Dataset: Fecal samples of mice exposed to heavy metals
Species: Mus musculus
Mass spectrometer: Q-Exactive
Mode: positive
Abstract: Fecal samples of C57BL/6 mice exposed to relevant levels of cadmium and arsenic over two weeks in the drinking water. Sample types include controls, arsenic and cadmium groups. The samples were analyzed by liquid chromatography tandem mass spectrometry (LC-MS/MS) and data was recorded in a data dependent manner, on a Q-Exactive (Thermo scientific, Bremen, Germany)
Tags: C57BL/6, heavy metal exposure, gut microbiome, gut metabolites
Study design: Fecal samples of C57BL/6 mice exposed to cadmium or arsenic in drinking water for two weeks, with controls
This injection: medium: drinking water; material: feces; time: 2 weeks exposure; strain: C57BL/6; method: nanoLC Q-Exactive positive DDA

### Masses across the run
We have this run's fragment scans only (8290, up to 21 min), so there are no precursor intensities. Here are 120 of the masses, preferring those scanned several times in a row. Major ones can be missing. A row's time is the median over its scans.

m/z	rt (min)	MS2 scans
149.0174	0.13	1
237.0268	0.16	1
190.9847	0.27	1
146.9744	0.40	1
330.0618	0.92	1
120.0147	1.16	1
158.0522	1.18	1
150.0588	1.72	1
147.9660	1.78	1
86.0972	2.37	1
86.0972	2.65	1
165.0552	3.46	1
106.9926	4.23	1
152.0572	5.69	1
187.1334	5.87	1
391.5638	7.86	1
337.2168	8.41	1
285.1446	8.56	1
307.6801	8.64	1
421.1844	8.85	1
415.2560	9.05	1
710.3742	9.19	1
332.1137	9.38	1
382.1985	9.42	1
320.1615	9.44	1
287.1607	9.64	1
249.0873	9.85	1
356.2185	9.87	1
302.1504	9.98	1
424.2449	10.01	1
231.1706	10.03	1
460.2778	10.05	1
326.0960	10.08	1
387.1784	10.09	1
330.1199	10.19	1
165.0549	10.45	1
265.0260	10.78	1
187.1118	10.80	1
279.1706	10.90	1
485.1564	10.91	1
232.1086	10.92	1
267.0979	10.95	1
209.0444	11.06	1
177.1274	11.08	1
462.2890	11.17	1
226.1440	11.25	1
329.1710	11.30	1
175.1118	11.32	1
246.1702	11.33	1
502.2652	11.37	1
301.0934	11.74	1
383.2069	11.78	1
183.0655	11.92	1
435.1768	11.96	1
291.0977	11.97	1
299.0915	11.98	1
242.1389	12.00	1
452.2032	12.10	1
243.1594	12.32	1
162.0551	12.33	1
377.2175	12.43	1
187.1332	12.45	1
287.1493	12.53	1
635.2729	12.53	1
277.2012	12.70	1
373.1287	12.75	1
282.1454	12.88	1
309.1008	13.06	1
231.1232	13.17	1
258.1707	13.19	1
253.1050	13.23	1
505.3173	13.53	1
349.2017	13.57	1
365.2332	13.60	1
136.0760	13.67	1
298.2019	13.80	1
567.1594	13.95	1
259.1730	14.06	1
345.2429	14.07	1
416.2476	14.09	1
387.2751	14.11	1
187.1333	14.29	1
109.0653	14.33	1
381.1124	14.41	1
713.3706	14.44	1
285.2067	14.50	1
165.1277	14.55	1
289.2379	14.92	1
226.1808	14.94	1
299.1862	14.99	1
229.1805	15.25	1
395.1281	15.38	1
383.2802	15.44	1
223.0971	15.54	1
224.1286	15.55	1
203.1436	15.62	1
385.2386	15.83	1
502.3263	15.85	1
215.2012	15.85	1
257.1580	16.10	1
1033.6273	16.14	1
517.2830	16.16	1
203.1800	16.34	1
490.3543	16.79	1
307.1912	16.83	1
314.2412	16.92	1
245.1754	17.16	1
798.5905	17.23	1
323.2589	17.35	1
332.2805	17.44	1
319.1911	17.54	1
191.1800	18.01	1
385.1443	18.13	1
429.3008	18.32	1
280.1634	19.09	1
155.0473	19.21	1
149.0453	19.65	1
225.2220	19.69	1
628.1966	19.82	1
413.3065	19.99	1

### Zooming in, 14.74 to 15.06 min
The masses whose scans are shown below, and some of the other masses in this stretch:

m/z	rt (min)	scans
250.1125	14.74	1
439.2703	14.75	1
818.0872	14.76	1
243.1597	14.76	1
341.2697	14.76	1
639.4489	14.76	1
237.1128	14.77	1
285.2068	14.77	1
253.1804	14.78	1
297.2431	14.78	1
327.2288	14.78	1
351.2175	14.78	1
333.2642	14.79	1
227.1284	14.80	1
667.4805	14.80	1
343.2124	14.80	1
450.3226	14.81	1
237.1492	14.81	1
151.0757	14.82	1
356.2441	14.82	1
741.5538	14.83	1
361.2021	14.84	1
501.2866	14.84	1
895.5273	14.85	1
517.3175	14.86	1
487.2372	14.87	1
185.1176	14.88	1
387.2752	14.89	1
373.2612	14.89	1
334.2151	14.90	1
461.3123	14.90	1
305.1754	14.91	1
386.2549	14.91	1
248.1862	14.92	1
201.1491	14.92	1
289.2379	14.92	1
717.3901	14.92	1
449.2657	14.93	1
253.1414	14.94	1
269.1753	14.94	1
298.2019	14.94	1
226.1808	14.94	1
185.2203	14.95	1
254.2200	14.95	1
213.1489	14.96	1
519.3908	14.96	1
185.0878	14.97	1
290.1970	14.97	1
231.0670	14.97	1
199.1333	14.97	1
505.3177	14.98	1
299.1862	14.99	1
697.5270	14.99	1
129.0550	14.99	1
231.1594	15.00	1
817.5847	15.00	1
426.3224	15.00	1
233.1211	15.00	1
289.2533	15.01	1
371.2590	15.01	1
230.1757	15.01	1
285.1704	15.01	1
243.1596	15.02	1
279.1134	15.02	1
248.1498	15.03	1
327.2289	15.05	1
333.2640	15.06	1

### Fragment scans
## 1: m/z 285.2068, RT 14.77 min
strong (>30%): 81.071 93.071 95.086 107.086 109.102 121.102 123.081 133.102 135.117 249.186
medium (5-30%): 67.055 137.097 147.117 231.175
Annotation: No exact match. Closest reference: FA 18:2;O3 ([M+H-H2O]+ 311.2217), shifted by -26.0157 (-C2H2). That gives C16H29O4+. Treat the relationship as a lead only.
Assigned peaks:
249.186 C16H25O2+ (2 H2O lost)
231.175 C16H23O+ (3 H2O lost)
147.117 C11H15+
137.097 C9H13O+ (C7H16O3 lost)
135.117 C10H15+ (C6H14O4 lost)
133.102 C10H13+
123.081 C8H11O+ (C8H18O3 lost)
121.102 C9H13+ (C7H16O4 lost)
109.102 C8H13+ (C8H16O4 lost)
107.086 C8H11+ (C8H18O4 lost)
95.086 C7H11+ (C9H18O4 lost)
93.071 C7H9+ (C9H20O4 lost)
81.071 C6H9+
67.055 C5H7+

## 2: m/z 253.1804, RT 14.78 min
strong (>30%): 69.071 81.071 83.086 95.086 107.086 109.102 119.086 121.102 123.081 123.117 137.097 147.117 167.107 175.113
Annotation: Ion C15H25O3+, likely [M+H]+ of C15H24O3; structure open. Estimated probability 0.76.
Assigned peaks:
175.113 C12H15O+
167.107 C10H15O2+ (C5H10O lost)
147.117 C11H15+ (C4H10O3 lost)
137.097 C9H13O+ (C6H12O2 lost)
123.117 C9H15+ (C6H10O3 lost)
123.081 C8H11O+ (C7H14O2 lost)
121.102 C9H13+ (C6H12O3 lost)
119.086 C9H11+ (C6H14O3 lost)
109.102 C8H13+ (C7H12O3 lost)
107.086 C8H11+ (C7H14O3 lost)
95.086 C7H11+ (C8H14O3 lost)
83.086 C6H11+ (C9H14O3 lost)
81.071 C6H9+ (C9H16O3 lost)
69.071 C5H9+ (C10H16O3 lost)

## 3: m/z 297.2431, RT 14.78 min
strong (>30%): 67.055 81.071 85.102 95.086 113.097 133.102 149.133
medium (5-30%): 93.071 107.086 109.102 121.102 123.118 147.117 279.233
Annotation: Ion C18H33O3+, likely [M+H]+ of C18H32O3; structure open. Estimated probability 0.70. Class: Fatty Acyls.
Assigned peaks:
279.233 C18H31O2+ (H2O lost)
149.133 C11H17+ (C7H16O3 lost)
147.117 C11H15+
133.102 C10H13+
123.118 C9H15+ (C9H18O3 lost)
121.102 C9H13+ (C9H20O3 lost)
113.097 C7H13O+ (C11H20O2 lost)
109.102 C8H13+ (C10H20O3 lost)
107.086 C8H11+ (C10H22O3 lost)
95.086 C7H11+
93.071 C7H9+
85.102 C6H13+
81.071 C6H9+
67.055 C5H7+

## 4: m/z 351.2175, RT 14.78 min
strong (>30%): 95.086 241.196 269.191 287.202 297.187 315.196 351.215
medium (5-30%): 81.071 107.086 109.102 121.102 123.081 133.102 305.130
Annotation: Ion formula C20H31O5+; adduct and structure open. Estimated probability 1.00.
Assigned peaks:
351.215 precursor
315.196 C20H27O3+ (2 H2O lost)
297.187 C20H25O2+ (3 H2O lost)
287.202 C19H27O2+ (CH2O2 + H2O lost)
269.191 C19H25O+
241.196 C18H25+ (C2H6O5 lost)
133.102 C10H13+
123.081 C8H11O+
121.102 C9H13+
109.102 C8H13+
107.086 C8H11+
95.086 C7H11+
81.071 C6H9+

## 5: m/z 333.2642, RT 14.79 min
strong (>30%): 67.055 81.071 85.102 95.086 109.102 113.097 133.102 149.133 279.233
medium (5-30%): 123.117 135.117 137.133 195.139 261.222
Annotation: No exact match. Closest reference: FA 18:1;O2 ([M+H]+ 315.2530), shifted by +18.0106 (+H2O). That gives C18H37O5+. Likely change: water added: a hydrated form, or a less dehydrated ion of the same compound. Treat the relationship as a lead only.
Assigned peaks:
279.233 C18H31O2+ (3 H2O lost)
261.222 C18H29O+
149.133 C11H17+
137.133 C10H17+
135.117 C10H15+
133.102 C10H13+
123.117 C9H15+
113.097 C7H13O+
109.102 C8H13+
95.086 C7H11+
85.102 C6H13+
81.071 C6H9+
67.055 C5H7+

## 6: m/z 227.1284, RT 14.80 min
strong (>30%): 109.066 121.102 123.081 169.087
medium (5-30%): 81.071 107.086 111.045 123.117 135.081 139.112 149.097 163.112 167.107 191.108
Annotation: Ion formula C12H19O4+; adduct and structure open. Estimated probability 1.00.
Assigned peaks:
191.108 C12H15O2+ (2 H2O lost)
169.087 C9H13O3+ (C3H6O lost)
167.107 C10H15O2+ (C2H4O2 lost)
163.112 C11H15O+ (CH2O2 + H2O lost)
149.097 C10H13O+ (C2H6O3 lost)
139.112 C9H15O+ (C3H4O3 lost)
135.081 C9H11O+ (C3H8O3 lost)
123.117 C9H15+ (C3H4O4 lost)
123.081 C8H11O+ (C4H8O3 lost)
121.102 C9H13+ (C3H6O4 lost)
111.045 C6H7O2+ (C6H12O2 lost)
109.066 C7H9O+ (C5H10O3 lost)
107.086 C8H11+ (C4H8O4 lost)
81.071 C6H9+ (C6H10O4 lost)

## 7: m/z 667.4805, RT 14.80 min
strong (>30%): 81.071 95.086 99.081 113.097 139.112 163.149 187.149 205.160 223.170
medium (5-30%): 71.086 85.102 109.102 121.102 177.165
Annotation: Tentative formulas, best first: C38H67O9+ 0.79. Top candidate: [M+H]+ of C38H66O9. If C38H67O9+: fragments: 223.170 C14H23O2+, 205.160 C14H21O+, 187.149 C14H19+, 177.165 C13H21+, 163.149 C12H19+, 139.112 C9H15O+, 121.102 C9H13+, 113.097 C7H13O+, 109.102 C8H13+, 99.081 C6H11O+, 95.086 C7H11+, 85.102 C6H13+, 81.071 C6H9+, 71.086 C5H11+. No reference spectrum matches.

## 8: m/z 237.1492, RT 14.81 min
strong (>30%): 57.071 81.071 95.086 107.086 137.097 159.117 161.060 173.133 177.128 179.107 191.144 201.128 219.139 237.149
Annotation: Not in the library, but it fragments like parthenolide (C=C1C(=O)OC2C1CCC(C)=CCCC1(C)OC21) offset by -12.0000 = -C. So [M+H]+ of C14H20O3. The link is tentative.
Assigned peaks:
237.149 precursor
219.139 C14H19O2+ (H2O lost)
201.128 C14H17O+ (2 H2O lost)
191.144 C13H19O+ (CH2O2 lost)
179.107 C11H15O2+ (C3H6O lost)
177.128 C12H17O+ (C2H4O2 lost)
173.133 C13H17+ (CH2O2 + H2O lost)
159.117 C12H15+ (C2H6O3 lost)
107.086 C8H11+ (C6H10O3 lost)
95.086 C7H11+ (C7H10O3 lost)
81.071 C6H9+ (C8H12O3 lost)
57.071 C4H9+ (C10H12O3 lost)

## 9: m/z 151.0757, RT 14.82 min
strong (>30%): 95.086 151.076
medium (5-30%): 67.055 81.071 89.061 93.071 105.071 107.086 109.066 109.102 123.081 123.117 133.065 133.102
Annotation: Ion formula C9H11O2+; adduct and structure open. Estimated probability 1.00.
Assigned peaks:
151.076 precursor
133.065 C9H9O+ (H2O lost)
123.081 C8H11O+ (CO lost)
109.066 C7H9O+ (C2H2O lost)
107.086 C8H11+ (CO2 lost)
105.071 C8H9+ (CH2O2 lost)
95.086 C7H11+ (C2O2 lost)
93.071 C7H9+ (C2H2O2 lost)
81.071 C6H9+ (C3H2O2 lost)
67.055 C5H7+ (C4H4O2 lost)

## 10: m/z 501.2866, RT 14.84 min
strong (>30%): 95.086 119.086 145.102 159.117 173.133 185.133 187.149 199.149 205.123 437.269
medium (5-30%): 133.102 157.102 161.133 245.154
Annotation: Ion C29H41O7+, likely [M+H]+ of C29H40O7; structure open. Estimated probability 0.82.
Assigned peaks:
245.154 C16H21O2+
205.123 C13H17O2+
199.149 C15H19+
187.149 C14H19+
185.133 C14H17+
173.133 C13H17+
161.133 C12H17+
159.117 C12H15+
157.102 C12H13+
145.102 C11H13+
133.102 C10H13+
119.086 C9H11+
95.086 C7H11+

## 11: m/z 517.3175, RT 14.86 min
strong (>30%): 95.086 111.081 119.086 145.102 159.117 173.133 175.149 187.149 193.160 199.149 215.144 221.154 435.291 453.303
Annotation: Precursor loses CH2O2 + H2O to 453.303. Low-mass fragments fit 173.133 C13H17+, 159.117 C12H15+, 145.102 C11H13+, 119.086 C9H11+, 111.081 C7H11O+, 95.086 C7H11+. No formula scored well. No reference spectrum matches.

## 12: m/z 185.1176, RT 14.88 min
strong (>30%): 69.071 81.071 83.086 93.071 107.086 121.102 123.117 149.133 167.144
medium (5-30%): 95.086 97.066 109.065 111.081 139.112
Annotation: Ion C10H17O3+, likely [M+H]+ of C10H16O3; structure open. Estimated probability 0.90.
Assigned peaks:
139.112 C9H15O+ (CH2O2 lost)
123.117 C9H15+ (CH2O3 lost)
121.102 C9H13+ (CH2O2 + H2O lost)
111.081 C7H11O+ (C3H6O2 lost)
109.065 C7H9O+ (C3H8O2 lost)
107.086 C8H11+ (C2H6O3 lost)
97.066 C6H9O+ (C4H8O2 lost)
95.086 C7H11+ (C3H6O3 lost)
93.071 C7H9+ (C3H8O3 lost)
83.086 C6H11+ (C4H6O3 lost)
81.071 C6H9+ (C4H8O3 lost)
69.071 C5H9+ (C5H8O3 lost)

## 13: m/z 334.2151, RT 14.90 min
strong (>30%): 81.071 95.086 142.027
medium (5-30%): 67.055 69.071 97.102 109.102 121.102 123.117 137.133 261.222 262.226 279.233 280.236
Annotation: Low-mass fragments fit 137.133 C10H17+, 123.117 C9H15+, 121.102 C9H13+, 109.102 C8H13+, 97.102 C7H13+, 95.086 C7H11+, 81.071 C6H9+, 69.071 C5H9+, 67.055 C5H7+. No formula scored well. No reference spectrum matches.

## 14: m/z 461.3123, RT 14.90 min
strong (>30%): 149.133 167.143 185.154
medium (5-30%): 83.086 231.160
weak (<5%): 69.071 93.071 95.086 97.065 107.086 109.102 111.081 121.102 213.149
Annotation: Ion formula probably C24H45O8+. Estimated probability 0.81.
Assigned peaks:
231.160 C12H23O4+
185.154 C11H21O2+
167.143 C11H19O+
149.133 C11H17+
111.081 C7H11O+
97.065 C6H9O+
83.086 C6H11+

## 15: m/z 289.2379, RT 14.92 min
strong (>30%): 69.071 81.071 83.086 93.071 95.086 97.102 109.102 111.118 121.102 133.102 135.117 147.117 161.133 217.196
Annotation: Ion C16H33O4+, likely [M+H]+ of C16H32O4; structure open. Estimated probability 1.00. Class: Fatty Acyls.
Structure candidates for C16H32O4 [M+H]+, most likely first:
10,16-dihydroxyhexadecanoic acid, O=C(O)CCCCCCCCC(O)CCCCCCO, p=13%
9,16-dihydroxy-palmitic acid, O=C(O)CCCCCCCC(O)CCCCCCCO, p=5%
11,16-dihydroxyhexadecanoic acid, O=C(O)CCCCCCCCCC(O)CCCCCO, p=3%
none of these, p=79%
Assigned peaks:
217.196 C16H25+
147.117 C11H15+
135.117 C10H15+
133.102 C10H13+
121.102 C9H13+
111.118 C8H15+ (C8H18O4 lost)
109.102 C8H13+
97.102 C7H13+ (C9H20O4 lost)
95.086 C7H11+
93.071 C7H9+
83.086 C6H11+
81.071 C6H9+
69.071 C5H9+

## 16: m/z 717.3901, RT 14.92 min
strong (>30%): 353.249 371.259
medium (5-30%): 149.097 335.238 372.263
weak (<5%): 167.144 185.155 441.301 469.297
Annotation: No formula scored well. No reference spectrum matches. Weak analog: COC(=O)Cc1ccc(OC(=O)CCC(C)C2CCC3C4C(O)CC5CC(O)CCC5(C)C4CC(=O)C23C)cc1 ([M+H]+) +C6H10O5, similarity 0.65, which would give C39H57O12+.

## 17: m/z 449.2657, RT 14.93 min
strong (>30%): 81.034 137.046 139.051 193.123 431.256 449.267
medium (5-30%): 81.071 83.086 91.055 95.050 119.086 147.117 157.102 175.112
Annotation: Precursor loses H2O to 431.256. Low-mass fragments fit 157.102 C12H13+, 147.117 C11H15+, 139.051 C6H7N2O2+, 119.086 C9H11+, 95.050 C6H7O+, 91.055 C7H7+, 83.086 C6H11+, 81.071 C6H9+, 81.034 C5H5O+. No formula scored well. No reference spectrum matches.

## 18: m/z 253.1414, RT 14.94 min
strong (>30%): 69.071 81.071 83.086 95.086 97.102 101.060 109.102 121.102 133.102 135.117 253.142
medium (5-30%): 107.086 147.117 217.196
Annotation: Ion C12H22NaO4+, likely [M+Na]+ of C12H22O4; structure open. Estimated probability 0.75.
Assigned peaks:
253.142 precursor
147.117 C11H15+
135.117 C10H15+
133.102 C10H13+
121.102 C9H13+
109.102 C8H13+ (C4H9NaO4 lost)
107.086 C8H11+
101.060 C5H9O2+ (C7H13NaO2 lost)
97.102 C7H13+ (C5H9NaO4 lost)
95.086 C7H11+ (C5H11NaO4 lost)
83.086 C6H11+ (C6H11NaO4 lost)
81.071 C6H9+ (C6H13NaO4 lost)
69.071 C5H9+ (C7H13NaO4 lost)

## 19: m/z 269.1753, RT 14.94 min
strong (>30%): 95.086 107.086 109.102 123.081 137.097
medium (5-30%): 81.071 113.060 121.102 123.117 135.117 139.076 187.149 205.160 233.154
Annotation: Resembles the [M+H-H2O]+ spectrum of Dihydroartemisinin (CC1CCC2C(C)C(O)OC3OC4(C)CCC1C32OO4, m/z 267.1591); the precursor differs by +H2. Ion formula C15H25O4+. The formula is firmer than the structure.
Assigned peaks:
233.154 C15H21O2+ (2 H2O lost)
205.160 C14H21O+ (CH2O2 + H2O lost)
187.149 C14H19+
137.097 C9H13O+ (C6H12O3 lost)
135.117 C10H15+ (C5H10O4 lost)
123.117 C9H15+ (C6H10O4 lost)
123.081 C8H11O+ (C7H14O3 lost)
121.102 C9H13+ (C6H12O4 lost)
109.102 C8H13+ (C7H12O4 lost)
107.086 C8H11+ (C7H14O4 lost)
95.086 C7H11+ (C8H14O4 lost)
81.071 C6H9+ (C9H16O4 lost)

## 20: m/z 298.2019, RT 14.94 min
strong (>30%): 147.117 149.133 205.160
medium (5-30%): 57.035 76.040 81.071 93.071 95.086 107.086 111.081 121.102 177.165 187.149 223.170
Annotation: Ion formula C16H28NO4+; adduct and structure open. Estimated probability 1.00.
Assigned peaks:
223.170 C14H23O2+ (C2H5NO2 lost)
205.160 C14H21O+ (C2H7NO3 lost)
187.149 C14H19+
177.165 C13H21+ (C3H7NO4 lost)
149.133 C11H17+ (C5H11NO4 lost)
147.117 C11H15+ (C5H13NO4 lost)
121.102 C9H13+ (C7H15NO4 lost)
111.081 C7H11O+ (C9H17NO3 lost)
107.086 C8H11+ (C8H17NO4 lost)
95.086 C7H11+
93.071 C7H9+
81.071 C6H9+
76.040 C2H6NO2+
57.035 C3H5O+

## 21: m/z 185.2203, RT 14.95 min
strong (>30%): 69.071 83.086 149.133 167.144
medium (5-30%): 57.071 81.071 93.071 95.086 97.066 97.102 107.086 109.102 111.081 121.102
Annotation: No formula scored well. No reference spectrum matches.

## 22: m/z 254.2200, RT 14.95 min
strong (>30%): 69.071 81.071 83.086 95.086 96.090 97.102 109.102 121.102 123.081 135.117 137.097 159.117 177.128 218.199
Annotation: Ion formula C16H29O2+; adduct and structure open. What was isolated is the M+1 isotope of that ion. Estimated probability 0.96.

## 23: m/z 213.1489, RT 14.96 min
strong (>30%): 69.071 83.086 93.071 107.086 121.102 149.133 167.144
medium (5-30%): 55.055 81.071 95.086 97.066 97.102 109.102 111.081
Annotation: [M+H-H2O]+, C12H22O4, O=C(O)CCCCCCCCCCC(=O)O, Dodecanedioic acid [level 2] The spectrum does not place double bonds or branches. Belongs to Fatty Acyls.
Assigned peaks:
167.144 C11H19O+ (CH2O2 lost)
149.133 C11H17+ (CH2O2 + H2O lost)
121.102 C9H13+ (C3H8O3 lost)
111.081 C7H11O+ (C5H10O2 lost)
109.102 C8H13+ (C4H8O3 lost)
107.086 C8H11+ (C4H10O3 lost)
97.102 C7H13+ (C5H8O3 lost)
97.066 C6H9O+ (C6H12O2 lost)
95.086 C7H11+ (C5H10O3 lost)
93.071 C7H9+ (C5H12O3 lost)
83.086 C6H11+ (C6H10O3 lost)
81.071 C6H9+ (C6H12O3 lost)
69.071 C5H9+ (C7H12O3 lost)
55.055 C4H7+ (C8H14O3 lost)

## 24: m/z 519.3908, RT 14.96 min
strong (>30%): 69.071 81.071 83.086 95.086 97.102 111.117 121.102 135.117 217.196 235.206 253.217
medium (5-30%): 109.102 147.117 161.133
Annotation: Tentative formulas, best first: C28H55O8+ 0.81. Top candidate: [M+H]+ of C28H54O8. If C28H55O8+: assigned ions: 253.217 C16H29O2+, 235.206 C16H27O+, 217.196 C16H25+, 161.133 C12H17+, 147.117 C11H15+, 135.117 C10H15+, 121.102 C9H13+, 111.117 C8H15+, 109.102 C8H13+, 97.102 C7H13+, 95.086 C7H11+, 83.086 C6H11+, 81.071 C6H9+, 69.071 C5H9+. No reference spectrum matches.

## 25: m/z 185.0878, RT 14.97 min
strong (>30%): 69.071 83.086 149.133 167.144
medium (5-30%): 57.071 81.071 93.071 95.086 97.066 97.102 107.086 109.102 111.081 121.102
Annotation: Low-mass fragments fit 121.102 C9H13+, 111.081 C7H11O+, 109.102 C8H13+, 107.086 C8H11+. No formula scored well. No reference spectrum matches.

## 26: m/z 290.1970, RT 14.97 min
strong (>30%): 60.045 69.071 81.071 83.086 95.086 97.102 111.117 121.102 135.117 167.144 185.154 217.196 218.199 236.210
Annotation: Ion formula probably C14H28NO5+. This scan alone may not settle the call. Estimated probability 0.86.
Assigned peaks:
185.154 C11H21O2+ (C3H7NO3 lost)
167.144 C11H19O+ (C3H9NO4 lost)
135.117 C10H15+
121.102 C9H13+
111.117 C8H15+ (C6H13NO5 lost)
97.102 C7H13+ (C7H15NO5 lost)
95.086 C7H11+ (C7H17NO5 lost)
83.086 C6H11+
81.071 C6H9+
69.071 C5H9+

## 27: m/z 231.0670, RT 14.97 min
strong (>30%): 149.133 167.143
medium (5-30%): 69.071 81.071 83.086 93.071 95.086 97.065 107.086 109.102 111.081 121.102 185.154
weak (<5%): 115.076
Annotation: Low-mass fragments fit 93.071 C7H9+. No formula scored well. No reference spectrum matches.

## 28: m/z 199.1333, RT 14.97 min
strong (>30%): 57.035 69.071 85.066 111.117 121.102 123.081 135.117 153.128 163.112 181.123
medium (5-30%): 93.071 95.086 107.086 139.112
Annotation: Level 3: related to the [M+H-H2O]+ ion of 10-Hydroxydecanoic acid, O=C(O)CCCCCCCCCO, with +CO (+27.9949 Da). That gives C11H19O3+. Treat the relationship as a lead only.
Assigned peaks:
181.123 C11H17O2+ (H2O lost)
163.112 C11H15O+ (2 H2O lost)
153.128 C10H17O+ (CH2O2 lost)
139.112 C9H15O+ (C2H4O2 lost)
135.117 C10H15+ (CH2O2 + H2O lost)
123.081 C8H11O+ (C3H8O2 lost)
111.117 C8H15+ (C3H4O3 lost)
107.086 C8H11+ (C3H8O3 lost)
95.086 C7H11+ (C4H8O3 lost)
93.071 C7H9+ (C4H10O3 lost)
85.066 C5H9O+ (C6H10O2 lost)
69.071 C5H9+ (C6H10O3 lost)
57.035 C3H5O+ (C8H14O2 lost)

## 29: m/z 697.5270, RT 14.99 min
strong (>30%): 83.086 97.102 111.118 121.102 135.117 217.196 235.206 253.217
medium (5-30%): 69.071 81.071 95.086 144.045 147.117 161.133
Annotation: Tentative formulas, best first: C40H73O9+ 0.87. Top candidate: [M+H]+ of C40H72O9. If C40H73O9+: peaks explained: 253.217 C16H29O2+, 235.206 C16H27O+, 217.196 C16H25+, 161.133 C12H17+, 147.117 C11H15+, 135.117 C10H15+, 121.102 C9H13+, 111.118 C8H15+, 97.102 C7H13+, 95.086 C7H11+, 83.086 C6H11+, 81.071 C6H9+, 69.071 C5H9+. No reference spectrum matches.

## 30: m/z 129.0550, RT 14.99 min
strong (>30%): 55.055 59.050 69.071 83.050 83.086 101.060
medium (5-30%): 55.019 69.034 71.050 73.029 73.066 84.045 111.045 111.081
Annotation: Ion C6H9O3+, likely [M+H]+ of C6H8O3; structure open. Estimated probability 0.81.
Assigned peaks:
111.045 C6H7O2+ (H2O lost)
101.060 C5H9O2+ (CO lost)
83.050 C5H7O+ (CH2O2 lost)
73.066 C4H9O+ (C2O2 lost)
73.029 C3H5O2+ (C3H4O lost)
71.050 C4H7O+ (C2H2O2 lost)
69.034 C4H5O+ (C2H4O2 lost)
59.050 C3H7O+ (C3H2O2 lost)
55.055 C4H7+ (C2H2O3 lost)
55.019 C3H3O+ (C3H6O2 lost)

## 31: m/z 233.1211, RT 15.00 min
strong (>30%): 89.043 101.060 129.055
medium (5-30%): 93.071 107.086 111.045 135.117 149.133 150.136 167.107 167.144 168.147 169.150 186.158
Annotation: Low-mass fragments fit 101.060 C5H9O2+. Tentative formulas, best first: C11H21O3S+ 0.46. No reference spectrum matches.

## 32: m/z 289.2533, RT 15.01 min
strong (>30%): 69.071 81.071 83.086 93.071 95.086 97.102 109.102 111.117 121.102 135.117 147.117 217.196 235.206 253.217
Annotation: Ion formula C20H33O+; adduct and structure open. Estimated probability 0.99.
Assigned peaks:
235.206 C16H27O+ (C4H6 lost)
217.196 C16H25+ (C4H8O lost)
147.117 C11H15+ (C9H18O lost)
135.117 C10H15+ (C10H18O lost)
121.102 C9H13+ (C11H20O lost)
111.117 C8H15+ (C12H18O lost)
109.102 C8H13+ (C12H20O lost)
97.102 C7H13+ (C13H20O lost)
95.086 C7H11+ (C13H22O lost)
93.071 C7H9+ (C13H24O lost)
83.086 C6H11+
81.071 C6H9+
69.071 C5H9+

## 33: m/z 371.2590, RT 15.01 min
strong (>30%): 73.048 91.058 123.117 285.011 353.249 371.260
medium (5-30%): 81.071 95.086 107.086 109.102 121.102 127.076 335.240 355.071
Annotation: Ion formula C24H35O3+; adduct and structure open. Estimated probability 1.00.
Assigned peaks:
371.260 precursor
353.249 C24H33O2+ (H2O lost)
335.240 C24H31O+ (2 H2O lost)
127.076 C7H11O2+
123.117 C9H15+
121.102 C9H13+
109.102 C8H13+
107.086 C8H11+
95.086 C7H11+
81.071 C6H9+

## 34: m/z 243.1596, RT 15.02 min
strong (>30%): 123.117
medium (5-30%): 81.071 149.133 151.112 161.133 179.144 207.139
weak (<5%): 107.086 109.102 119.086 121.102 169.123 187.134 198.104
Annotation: Ion C13H23O4+, likely [M+H]+ of C13H22O4; structure open. Estimated probability 0.83.
Assigned peaks:
207.139 C13H19O2+ (2 H2O lost)
179.144 C12H19O+ (CH2O2 + H2O lost)
161.133 C12H17+
151.112 C10H15O+ (C3H8O3 lost)
149.133 C11H17+ (C2H6O4 lost)
123.117 C9H15+ (C4H8O4 lost)
121.102 C9H13+ (C4H10O4 lost)
109.102 C8H13+ (C5H10O4 lost)
107.086 C8H11+ (C5H12O4 lost)
81.071 C6H9+ (C7H14O4 lost)

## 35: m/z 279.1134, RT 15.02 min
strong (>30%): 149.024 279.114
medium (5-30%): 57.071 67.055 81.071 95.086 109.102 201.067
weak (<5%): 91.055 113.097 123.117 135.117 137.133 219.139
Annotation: Precursor loses C6H6 to 201.067. Low-mass fragments fit 137.133 C10H17+, 135.117 C10H15+, 123.117 C9H15+, 113.097 C7H13O+, 109.102 C8H13+, 95.086 C7H11+, 91.055 C7H7+, 81.071 C6H9+, 67.055 C5H7+, 57.071 C4H9+. No formula scored well. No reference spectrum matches.

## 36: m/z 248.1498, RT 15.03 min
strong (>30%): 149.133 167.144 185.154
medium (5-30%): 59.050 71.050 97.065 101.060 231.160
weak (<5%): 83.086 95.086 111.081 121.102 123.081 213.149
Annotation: Ion formula C11H22NO5+; adduct and structure open. This scan alone may not settle the call.

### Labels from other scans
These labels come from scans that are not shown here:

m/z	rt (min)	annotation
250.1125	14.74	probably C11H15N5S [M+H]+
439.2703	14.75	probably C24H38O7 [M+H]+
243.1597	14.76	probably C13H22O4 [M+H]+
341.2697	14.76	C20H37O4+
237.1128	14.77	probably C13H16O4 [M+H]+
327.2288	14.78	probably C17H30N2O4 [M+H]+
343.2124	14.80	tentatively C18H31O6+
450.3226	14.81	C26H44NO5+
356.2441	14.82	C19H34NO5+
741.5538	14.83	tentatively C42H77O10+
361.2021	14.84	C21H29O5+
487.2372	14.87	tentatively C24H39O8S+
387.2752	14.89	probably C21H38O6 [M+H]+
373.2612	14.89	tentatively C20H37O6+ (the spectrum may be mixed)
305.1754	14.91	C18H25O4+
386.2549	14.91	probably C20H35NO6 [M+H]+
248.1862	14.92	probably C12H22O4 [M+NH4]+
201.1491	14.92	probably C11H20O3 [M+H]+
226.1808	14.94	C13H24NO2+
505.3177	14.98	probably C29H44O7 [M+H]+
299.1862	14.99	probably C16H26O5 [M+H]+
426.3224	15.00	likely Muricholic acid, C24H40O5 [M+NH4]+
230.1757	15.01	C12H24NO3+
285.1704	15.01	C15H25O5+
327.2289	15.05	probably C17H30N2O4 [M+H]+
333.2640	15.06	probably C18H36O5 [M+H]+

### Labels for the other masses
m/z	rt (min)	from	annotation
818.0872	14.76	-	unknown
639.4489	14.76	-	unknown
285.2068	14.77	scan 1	C16H29O4+
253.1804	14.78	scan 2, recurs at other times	probably C15H24O3 [M+H]+ (perhaps background, or a peak's tail)
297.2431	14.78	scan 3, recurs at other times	probably C18H32O3 [M+H]+ (perhaps background, or a peak's tail)
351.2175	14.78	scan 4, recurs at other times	C20H31O5+ (perhaps background, or a peak's tail)
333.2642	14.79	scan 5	C18H37O5+
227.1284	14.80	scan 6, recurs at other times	C12H19O4+ (perhaps background, or a peak's tail)
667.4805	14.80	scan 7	unknown
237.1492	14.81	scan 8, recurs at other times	probably C14H20O3 [M+H]+ (perhaps background, or a peak's tail)
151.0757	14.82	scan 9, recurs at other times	C9H11O2+ (perhaps background, or a peak's tail)
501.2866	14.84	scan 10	probably C29H40O7 [M+H]+
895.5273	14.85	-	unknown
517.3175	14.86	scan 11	unknown
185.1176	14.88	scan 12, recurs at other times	probably C10H16O3 [M+H]+ (perhaps background, or a peak's tail)
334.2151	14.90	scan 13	unknown
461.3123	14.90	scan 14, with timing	probably [2M+H]+ of the molecule that gives 248.1862 (C12H22O4)
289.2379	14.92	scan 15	probably C16H32O4 [M+H]+
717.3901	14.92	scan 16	unknown
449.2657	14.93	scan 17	unknown
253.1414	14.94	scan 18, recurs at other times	probably C12H22O4 [M+Na]+ (perhaps background, or a peak's tail)
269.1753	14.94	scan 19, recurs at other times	C15H25O4+ (perhaps background, or a peak's tail)
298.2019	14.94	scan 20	C16H28NO4+
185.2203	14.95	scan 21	unknown
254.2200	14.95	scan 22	perhaps an isotope peak of C16H29O2+
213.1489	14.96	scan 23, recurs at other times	putatively Dodecanedioic acid or an isomer, C12H22O4 [M+H-H2O]+ (perhaps background, or a peak's tail)
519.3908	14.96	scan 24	unknown
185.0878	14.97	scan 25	unknown
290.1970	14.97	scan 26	tentatively C14H28NO5+
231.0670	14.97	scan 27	unknown
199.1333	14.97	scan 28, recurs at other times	C11H19O3+ (perhaps background, or a peak's tail)
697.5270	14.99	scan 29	unknown
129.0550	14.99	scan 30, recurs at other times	probably C6H8O3 [M+H]+ (perhaps background, or a peak's tail)
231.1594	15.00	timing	probably [M+H]+ of the molecule that gives 248.1862 (C12H22O4)
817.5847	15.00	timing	probably [2M+H]+ of the molecule that gives 426.3224 (likely Muricholic acid)
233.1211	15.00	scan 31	unknown
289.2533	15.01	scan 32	C20H33O+
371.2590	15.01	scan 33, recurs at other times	C24H35O3+ (perhaps background, or a peak's tail)
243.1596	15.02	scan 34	probably C13H22O4 [M+H]+
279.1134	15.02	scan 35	unknown
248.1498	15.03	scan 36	probably C11H22NO5+

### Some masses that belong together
- At 14.92 min, 3 masses probably come from one molecule, C12H22O4: 248.1862 [M+NH4]+, 231.1594 [M+H]+ and 461.3123 [2M+H]+.
- At 15.00 min, 2 masses probably come from one molecule, likely Muricholic acid (C24H40O5): 426.3224 [M+NH4]+ and 817.5847 [2M+H]+.